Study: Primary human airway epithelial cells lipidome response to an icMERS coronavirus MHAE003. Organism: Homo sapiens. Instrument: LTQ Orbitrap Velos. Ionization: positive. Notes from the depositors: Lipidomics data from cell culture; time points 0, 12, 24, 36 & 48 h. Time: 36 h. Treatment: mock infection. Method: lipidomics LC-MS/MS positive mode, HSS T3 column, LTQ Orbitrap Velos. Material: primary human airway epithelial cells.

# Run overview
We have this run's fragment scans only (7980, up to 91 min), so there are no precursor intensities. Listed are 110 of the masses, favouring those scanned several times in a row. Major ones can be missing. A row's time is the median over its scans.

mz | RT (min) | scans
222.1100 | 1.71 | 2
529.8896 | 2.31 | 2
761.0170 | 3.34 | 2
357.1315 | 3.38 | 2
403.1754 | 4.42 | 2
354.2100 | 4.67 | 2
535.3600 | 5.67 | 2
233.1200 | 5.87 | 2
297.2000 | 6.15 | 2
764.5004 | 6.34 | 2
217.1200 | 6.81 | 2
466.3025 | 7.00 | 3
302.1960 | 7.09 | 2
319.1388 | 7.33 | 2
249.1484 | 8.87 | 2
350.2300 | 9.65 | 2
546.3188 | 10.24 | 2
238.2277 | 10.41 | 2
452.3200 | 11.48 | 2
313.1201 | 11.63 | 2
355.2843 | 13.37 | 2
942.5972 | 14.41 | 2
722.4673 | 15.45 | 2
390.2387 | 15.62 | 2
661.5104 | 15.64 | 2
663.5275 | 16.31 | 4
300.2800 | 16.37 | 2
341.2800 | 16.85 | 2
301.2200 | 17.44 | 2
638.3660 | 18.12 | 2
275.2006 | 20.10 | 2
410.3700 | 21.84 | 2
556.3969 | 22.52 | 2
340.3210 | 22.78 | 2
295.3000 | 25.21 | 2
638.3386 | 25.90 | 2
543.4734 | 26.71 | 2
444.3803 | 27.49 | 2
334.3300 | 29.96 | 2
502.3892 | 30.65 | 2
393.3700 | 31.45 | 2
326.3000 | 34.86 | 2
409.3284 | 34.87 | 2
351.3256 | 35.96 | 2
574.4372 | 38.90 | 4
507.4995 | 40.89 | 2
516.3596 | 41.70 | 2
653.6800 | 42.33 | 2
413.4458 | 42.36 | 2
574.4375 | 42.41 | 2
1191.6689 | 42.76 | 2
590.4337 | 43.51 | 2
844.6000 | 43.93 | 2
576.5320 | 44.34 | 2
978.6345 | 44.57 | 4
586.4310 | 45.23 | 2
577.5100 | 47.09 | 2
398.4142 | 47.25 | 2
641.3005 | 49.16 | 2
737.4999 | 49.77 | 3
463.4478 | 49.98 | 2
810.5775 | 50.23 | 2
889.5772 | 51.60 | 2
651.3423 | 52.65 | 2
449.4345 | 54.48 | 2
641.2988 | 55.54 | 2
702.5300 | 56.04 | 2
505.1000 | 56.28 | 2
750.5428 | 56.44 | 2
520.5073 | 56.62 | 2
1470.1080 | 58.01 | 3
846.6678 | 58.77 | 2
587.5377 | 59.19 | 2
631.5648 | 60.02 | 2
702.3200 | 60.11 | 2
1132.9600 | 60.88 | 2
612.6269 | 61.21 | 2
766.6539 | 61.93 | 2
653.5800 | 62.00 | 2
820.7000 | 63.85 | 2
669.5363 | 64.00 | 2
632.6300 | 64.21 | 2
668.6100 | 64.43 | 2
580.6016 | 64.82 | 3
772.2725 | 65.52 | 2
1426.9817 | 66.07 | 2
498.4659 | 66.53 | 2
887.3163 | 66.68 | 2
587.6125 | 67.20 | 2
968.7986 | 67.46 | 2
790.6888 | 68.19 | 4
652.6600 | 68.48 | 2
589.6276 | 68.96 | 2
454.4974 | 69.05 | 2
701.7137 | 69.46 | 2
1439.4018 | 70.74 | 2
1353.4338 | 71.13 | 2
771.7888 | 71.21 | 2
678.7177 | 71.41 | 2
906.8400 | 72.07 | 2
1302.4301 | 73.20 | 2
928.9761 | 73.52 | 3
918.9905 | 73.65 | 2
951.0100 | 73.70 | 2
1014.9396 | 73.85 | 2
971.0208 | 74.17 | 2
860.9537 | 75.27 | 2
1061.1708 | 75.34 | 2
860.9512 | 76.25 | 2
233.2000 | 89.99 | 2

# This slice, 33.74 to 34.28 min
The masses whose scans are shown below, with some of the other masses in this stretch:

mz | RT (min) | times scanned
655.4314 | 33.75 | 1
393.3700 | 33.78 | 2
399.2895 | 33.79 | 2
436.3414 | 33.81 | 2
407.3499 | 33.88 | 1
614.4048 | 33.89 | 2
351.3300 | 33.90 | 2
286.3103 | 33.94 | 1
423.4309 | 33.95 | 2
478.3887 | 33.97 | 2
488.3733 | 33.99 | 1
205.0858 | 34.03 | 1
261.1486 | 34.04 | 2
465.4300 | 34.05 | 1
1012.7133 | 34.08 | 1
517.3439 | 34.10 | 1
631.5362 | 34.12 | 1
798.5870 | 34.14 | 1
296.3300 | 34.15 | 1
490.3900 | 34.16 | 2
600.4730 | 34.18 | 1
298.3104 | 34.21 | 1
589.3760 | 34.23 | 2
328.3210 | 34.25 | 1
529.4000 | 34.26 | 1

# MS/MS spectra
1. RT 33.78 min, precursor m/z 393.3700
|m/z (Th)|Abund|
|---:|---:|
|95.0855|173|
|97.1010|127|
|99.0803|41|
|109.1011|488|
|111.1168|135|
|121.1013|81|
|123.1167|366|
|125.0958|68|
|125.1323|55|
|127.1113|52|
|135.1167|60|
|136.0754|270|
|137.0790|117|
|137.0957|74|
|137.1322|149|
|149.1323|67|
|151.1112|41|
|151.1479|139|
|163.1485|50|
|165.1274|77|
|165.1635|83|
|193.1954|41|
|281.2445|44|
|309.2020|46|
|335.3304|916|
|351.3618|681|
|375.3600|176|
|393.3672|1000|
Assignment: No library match. Tentative formulas, best first: C26H49O2+, score 0.81. Under C26H49O2+: peaks explained: 375.3600 C26H47O+, 351.3618 C24H47O+, 335.3304 C23H43O+, 193.1954 C14H25+, 165.1635 C12H21+, 165.1274 C11H17O+, 163.1485 C12H19+, 151.1479 C11H19+, 151.1112 C10H15O+, 149.1323 C11H17+, 137.1322 C10H17+, 137.0957 C9H13O+, 135.1167 C10H15+, 127.1113 C8H15O+, 125.1323 C9H17+, 125.0958 C8H13O+, 123.1167 C9H15+, 121.1013 C9H13+, 111.1168 C8H15+, 109.1011 C8H13+, 99.0803 C6H11O+, 97.1010 C7H13+, 95.0855 C7H11+. Neutral losses: H2O to 375.3600.

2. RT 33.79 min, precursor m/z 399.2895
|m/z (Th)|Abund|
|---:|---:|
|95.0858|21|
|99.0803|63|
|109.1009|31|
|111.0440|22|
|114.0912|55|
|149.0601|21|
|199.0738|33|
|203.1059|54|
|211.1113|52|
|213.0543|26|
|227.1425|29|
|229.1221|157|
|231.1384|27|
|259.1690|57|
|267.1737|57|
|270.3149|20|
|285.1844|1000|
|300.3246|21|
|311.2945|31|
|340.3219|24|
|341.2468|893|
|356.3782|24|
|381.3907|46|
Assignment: Ion formula probably C26H39O3+.
Peak formulas, by exact mass: 99.0803 = C6H11O+ | 203.1059 = C13H15O2+ | 211.1113 = C15H15O+ | 229.1221 = C15H17O2+ | 259.1690 = C17H23O2+ | 267.1737 = C19H23O+ | 285.1844 = C19H25O2+ | 341.2468 = C23H33O2+ (loss of C3H6O)

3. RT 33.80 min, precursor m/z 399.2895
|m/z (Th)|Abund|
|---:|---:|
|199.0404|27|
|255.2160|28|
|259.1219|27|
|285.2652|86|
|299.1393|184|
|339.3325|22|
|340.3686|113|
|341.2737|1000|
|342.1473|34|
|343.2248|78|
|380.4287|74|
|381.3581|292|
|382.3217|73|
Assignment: Ion formula probably C26H39O3+. A better scan would help confirm this. Much of the strong signal is not assigned to this ion.

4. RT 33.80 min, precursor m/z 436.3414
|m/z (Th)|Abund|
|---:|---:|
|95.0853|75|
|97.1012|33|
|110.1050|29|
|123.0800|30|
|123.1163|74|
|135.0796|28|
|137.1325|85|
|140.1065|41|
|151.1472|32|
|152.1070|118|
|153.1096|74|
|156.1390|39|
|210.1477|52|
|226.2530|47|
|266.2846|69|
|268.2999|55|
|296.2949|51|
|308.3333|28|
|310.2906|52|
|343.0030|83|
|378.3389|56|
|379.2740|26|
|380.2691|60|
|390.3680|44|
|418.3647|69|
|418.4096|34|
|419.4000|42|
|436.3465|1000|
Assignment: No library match. Formula: undetermined. Small ions: 156.1390 C9H18NO+, 151.1472 C11H19+, 137.1325 C10H17+, 123.1163 C9H15+, 97.1012 C7H13+, 95.0853 C7H11+.

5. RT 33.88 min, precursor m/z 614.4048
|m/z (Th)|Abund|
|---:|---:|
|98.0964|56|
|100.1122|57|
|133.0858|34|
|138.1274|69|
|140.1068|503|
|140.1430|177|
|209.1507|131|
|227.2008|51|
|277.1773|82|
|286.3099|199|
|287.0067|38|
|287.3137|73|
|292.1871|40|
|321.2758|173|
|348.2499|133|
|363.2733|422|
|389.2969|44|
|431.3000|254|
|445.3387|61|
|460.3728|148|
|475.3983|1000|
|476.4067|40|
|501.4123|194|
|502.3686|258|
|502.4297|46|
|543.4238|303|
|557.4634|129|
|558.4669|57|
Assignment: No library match. Formula: undetermined. Small ions: 140.1430 C9H18N+, 138.1274 C9H16N+, 100.1122 C6H14N+, 98.0964 C6H12N+.

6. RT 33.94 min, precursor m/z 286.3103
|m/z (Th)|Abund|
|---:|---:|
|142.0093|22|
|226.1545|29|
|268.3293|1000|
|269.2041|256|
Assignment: Ion formula probably C18H40NO+. A better scan would help confirm this. Much of the strong signal is not assigned to this ion.

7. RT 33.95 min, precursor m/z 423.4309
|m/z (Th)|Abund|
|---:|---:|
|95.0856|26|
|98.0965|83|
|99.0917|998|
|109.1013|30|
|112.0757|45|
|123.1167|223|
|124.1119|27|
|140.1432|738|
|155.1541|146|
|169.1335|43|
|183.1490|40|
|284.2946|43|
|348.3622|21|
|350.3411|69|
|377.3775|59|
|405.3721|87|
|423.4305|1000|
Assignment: Tentatively N-(2,2,6,6-tetramethylpiperidin-4-yl)octadecanamide, CCCCCCCCCCCCCCCCCC(=O)NC1CC(C)(C)NC(C)(C)C1 or a related isomer (C27H54N2O, [M+H]+).
Peak formulas, by exact mass: 98.0965 = C6H12N+ | 99.0917 = C5H11N2+ | 112.0757 = C6H10NO+ | 123.1167 = C9H15+ | 140.1432 = C9H18N+ | 155.1541 = C9H19N2+ | 169.1335 = C9H17N2O+ | 284.2946 = C18H38NO+ | 350.3411 = C23H44NO+ (loss of C4H11N) | 377.3775 = C26H49O+ (loss of CH6N2) | 423.4305 = C27H55N2O+ (precursor)

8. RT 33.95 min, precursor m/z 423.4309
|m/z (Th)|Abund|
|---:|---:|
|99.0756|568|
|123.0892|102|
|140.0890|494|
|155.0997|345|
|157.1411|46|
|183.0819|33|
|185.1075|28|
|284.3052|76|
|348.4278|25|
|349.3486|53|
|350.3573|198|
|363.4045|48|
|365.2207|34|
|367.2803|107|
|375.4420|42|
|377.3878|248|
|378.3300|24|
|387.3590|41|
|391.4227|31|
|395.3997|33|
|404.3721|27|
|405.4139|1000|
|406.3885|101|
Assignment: Ion formula probably C27H55N2O+. A better scan would help confirm this. Much of the strong signal is not assigned to this ion.

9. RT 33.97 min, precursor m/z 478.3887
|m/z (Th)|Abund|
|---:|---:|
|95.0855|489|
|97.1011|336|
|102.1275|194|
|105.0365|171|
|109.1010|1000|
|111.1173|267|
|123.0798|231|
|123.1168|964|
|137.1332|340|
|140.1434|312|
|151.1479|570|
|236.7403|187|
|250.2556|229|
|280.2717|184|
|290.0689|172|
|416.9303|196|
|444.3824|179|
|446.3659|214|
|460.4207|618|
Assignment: Ion formula probably C29H52NO4+.
Peak formulas, by exact mass: 95.0855 = C7H11+ | 97.1011 = C7H13+ | 102.1275 = C6H16N+ | 109.1010 = C8H13+ | 111.1173 = C8H15+ | 123.0798 = C8H11O+ | 123.1168 = C9H15+ | 137.1332 = C10H17+ | 140.1434 = C9H18N+ | 151.1479 = C11H19+

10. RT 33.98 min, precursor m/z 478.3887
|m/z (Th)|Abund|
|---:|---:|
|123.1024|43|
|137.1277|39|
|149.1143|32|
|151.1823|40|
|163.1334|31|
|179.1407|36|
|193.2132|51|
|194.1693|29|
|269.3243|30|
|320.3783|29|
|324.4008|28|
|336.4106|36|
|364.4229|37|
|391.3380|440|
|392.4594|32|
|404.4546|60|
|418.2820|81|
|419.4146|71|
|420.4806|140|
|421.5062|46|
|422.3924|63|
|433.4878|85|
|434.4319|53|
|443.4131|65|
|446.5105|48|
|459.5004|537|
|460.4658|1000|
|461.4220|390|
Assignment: Ion formula probably C29H52NO4+. A better scan would help confirm this. Much of the strong signal is not assigned to this ion.

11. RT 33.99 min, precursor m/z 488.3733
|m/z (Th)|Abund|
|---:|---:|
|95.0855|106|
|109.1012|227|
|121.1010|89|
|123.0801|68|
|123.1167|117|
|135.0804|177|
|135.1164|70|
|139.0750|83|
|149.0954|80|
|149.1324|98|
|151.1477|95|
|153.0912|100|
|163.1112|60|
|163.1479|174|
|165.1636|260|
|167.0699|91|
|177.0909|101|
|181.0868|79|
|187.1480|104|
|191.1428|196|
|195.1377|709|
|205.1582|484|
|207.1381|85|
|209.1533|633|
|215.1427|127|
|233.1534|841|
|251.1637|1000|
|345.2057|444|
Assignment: Ion C30H50NO4+, likely [M+NH4]+ of C30H46O4; structure open.
Peak formulas, by exact mass: 95.0855 = C7H11+ | 109.1012 = C8H13+ | 121.1010 = C9H13+ | 123.0801 = C8H11O+ | 123.1167 = C9H15+ | 135.0804 = C9H11O+ | 135.1164 = C10H15+ | 139.0750 = C8H11O2+ | 149.0954 = C10H13O+ | 149.1324 = C11H17+ | 151.1477 = C11H19+ | 153.0912 = C9H13O2+ | 163.1112 = C11H15O+ | 163.1479 = C12H19+ | 165.1636 = C12H21+ | 167.0699 = C9H11O3+ | 177.0909 = C11H13O2+ | 181.0868 = C10H13O3+ | 187.1480 = C14H19+ | 191.1428 = C13H19O+ | 195.1377 = C12H19O2+ | 205.1582 = C14H21O+ | 207.1381 = C13H19O2+ | 209.1533 = C13H21O2+ | 215.1427 = C15H19O+ | 233.1534 = C15H21O2+ | 251.1637 = C15H23O3+ | 345.2057 = C21H29O4+

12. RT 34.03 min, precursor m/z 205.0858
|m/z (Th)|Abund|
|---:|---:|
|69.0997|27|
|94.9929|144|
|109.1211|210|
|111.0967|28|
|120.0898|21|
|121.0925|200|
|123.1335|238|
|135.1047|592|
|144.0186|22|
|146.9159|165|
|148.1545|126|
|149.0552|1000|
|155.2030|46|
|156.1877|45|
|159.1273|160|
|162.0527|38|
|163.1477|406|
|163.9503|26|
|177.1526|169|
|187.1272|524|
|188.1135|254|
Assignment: Ion formula probably C12H13O3+. May be an in-source fragment. Much of the strong signal is not assigned to this ion.

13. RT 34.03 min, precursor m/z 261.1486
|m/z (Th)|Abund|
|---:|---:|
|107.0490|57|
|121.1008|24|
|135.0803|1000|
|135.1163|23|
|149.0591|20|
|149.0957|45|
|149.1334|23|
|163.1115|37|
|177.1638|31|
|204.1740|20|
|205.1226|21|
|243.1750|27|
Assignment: The ion is C16H21O3+.
Peak formulas, by exact mass: 107.0490 = C7H7O+ | 135.0803 = C9H11O+ | 149.0957 = C10H13O+

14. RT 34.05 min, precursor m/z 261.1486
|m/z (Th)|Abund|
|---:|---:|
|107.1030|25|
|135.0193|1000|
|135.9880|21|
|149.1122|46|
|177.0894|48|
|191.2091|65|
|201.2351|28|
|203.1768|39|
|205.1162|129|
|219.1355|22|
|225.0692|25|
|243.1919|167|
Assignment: The ion is C16H21O3+. A better scan would help confirm this. Much of the strong signal is not assigned to this ion.

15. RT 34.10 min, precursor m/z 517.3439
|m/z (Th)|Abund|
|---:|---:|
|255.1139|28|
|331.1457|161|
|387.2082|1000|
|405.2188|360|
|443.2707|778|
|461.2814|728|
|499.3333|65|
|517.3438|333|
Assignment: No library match. Tentative formulas, best first: C31H50O4P+, score 0.45; C33H45N2O3+, score 0.09. Neutral losses: C4H8 to 461.2814.

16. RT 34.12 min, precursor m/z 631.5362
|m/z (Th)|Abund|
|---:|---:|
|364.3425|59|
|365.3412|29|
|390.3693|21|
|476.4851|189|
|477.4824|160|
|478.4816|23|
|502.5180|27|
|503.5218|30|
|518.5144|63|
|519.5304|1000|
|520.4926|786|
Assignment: Likely inorganic or metal-containing ion. A better scan would help confirm this.

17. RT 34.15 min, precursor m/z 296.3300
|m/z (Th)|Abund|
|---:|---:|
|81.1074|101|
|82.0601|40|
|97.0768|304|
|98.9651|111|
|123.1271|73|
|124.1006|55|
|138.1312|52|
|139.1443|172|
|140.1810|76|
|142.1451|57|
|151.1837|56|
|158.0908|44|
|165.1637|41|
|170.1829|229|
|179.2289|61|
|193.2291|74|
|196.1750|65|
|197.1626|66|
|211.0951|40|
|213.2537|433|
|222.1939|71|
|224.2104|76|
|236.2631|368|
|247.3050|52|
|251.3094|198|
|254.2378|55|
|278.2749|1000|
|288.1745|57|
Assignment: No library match. Formula: undetermined. Neutral losses: CH3NO to 251.3094.

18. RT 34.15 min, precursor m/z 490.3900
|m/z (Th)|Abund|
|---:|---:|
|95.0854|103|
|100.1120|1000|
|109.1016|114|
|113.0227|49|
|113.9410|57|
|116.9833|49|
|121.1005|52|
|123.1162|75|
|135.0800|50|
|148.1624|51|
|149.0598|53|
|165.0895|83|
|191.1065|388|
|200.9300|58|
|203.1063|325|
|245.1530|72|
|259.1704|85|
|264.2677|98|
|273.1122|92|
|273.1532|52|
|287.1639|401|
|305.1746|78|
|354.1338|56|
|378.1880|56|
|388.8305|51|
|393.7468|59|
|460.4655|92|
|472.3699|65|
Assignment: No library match. Tentative formulas, best first: C30H52NO4+, score 0.33. Small ions: 123.1162 C9H15+, 121.1005 C9H13+, 109.1016 C8H13+, 100.1120 C6H14N+, 95.0854 C7H11+.

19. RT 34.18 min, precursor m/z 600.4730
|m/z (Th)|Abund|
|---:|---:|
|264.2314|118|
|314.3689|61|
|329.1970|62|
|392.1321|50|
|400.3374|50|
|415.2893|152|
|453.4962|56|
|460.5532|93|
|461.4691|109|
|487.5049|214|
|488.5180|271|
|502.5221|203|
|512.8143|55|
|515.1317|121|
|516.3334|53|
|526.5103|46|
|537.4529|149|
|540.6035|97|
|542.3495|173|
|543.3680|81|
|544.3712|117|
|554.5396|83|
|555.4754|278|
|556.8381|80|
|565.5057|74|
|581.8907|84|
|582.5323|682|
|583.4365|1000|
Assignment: Ion formula probably C34H67NO5P+. A better scan would help confirm this.

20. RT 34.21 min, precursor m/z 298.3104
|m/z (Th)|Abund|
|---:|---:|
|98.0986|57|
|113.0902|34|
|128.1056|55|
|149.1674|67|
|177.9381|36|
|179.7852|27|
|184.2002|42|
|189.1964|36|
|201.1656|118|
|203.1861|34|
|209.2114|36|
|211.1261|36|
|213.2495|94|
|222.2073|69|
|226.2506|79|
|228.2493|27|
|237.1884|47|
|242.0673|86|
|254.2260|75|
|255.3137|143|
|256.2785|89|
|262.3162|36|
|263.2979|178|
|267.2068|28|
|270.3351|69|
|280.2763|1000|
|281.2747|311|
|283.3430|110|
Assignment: Ion formula probably C19H40NO+.

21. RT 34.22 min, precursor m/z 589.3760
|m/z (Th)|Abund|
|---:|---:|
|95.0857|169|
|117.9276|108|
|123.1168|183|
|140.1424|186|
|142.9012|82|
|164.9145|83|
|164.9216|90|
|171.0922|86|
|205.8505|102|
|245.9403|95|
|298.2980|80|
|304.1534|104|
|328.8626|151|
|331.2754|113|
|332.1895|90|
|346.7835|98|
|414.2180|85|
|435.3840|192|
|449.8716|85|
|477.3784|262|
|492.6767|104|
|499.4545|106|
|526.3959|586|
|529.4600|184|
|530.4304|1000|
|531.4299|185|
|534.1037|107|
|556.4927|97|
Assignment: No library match. Formula: undetermined. Small ions: 140.1424 C9H18N+, 123.1168 C9H15+, 95.0857 C7H11+.

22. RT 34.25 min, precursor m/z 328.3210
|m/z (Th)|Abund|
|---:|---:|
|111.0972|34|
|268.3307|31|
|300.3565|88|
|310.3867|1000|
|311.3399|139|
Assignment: Ion formula probably C20H42NO2+. A better scan would help confirm this.

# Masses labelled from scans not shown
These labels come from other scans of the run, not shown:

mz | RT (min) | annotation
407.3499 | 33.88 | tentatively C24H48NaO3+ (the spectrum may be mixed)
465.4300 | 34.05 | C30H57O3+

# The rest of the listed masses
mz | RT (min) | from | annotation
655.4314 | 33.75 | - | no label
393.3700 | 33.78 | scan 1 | no label
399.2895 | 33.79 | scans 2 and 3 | tentatively C26H39O3+
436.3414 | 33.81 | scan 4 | no label
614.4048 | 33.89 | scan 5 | no label
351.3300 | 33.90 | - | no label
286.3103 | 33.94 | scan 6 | tentatively C18H40NO+ (the spectrum may be mixed)
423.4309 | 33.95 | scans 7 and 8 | tentatively N-(2,2,6,6-tetramethylpiperidin-4-yl)octadecanamide or an isomer, C27H54N2O [M+H]+, usually a lab contaminant
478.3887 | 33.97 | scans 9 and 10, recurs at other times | tentatively C29H52NO4+ (perhaps background, or a peak's tail)
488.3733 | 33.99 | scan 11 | probably C30H46O4 [M+NH4]+
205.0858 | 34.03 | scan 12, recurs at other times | tentatively C12H13O3+ (the spectrum may be mixed) (perhaps background, or a peak's tail)
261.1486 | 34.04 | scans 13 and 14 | C16H21O3+
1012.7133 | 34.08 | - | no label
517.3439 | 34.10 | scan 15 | no label
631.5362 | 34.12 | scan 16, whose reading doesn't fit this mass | no label
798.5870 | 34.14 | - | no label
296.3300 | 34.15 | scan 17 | no label
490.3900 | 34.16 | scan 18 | no label
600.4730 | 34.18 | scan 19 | tentatively C34H67NO5P+
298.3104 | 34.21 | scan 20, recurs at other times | tentatively C19H40NO+ (perhaps background, or a peak's tail)
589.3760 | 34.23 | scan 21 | no label
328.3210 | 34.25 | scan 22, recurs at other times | tentatively C20H42NO2+ (perhaps background, or a peak's tail)
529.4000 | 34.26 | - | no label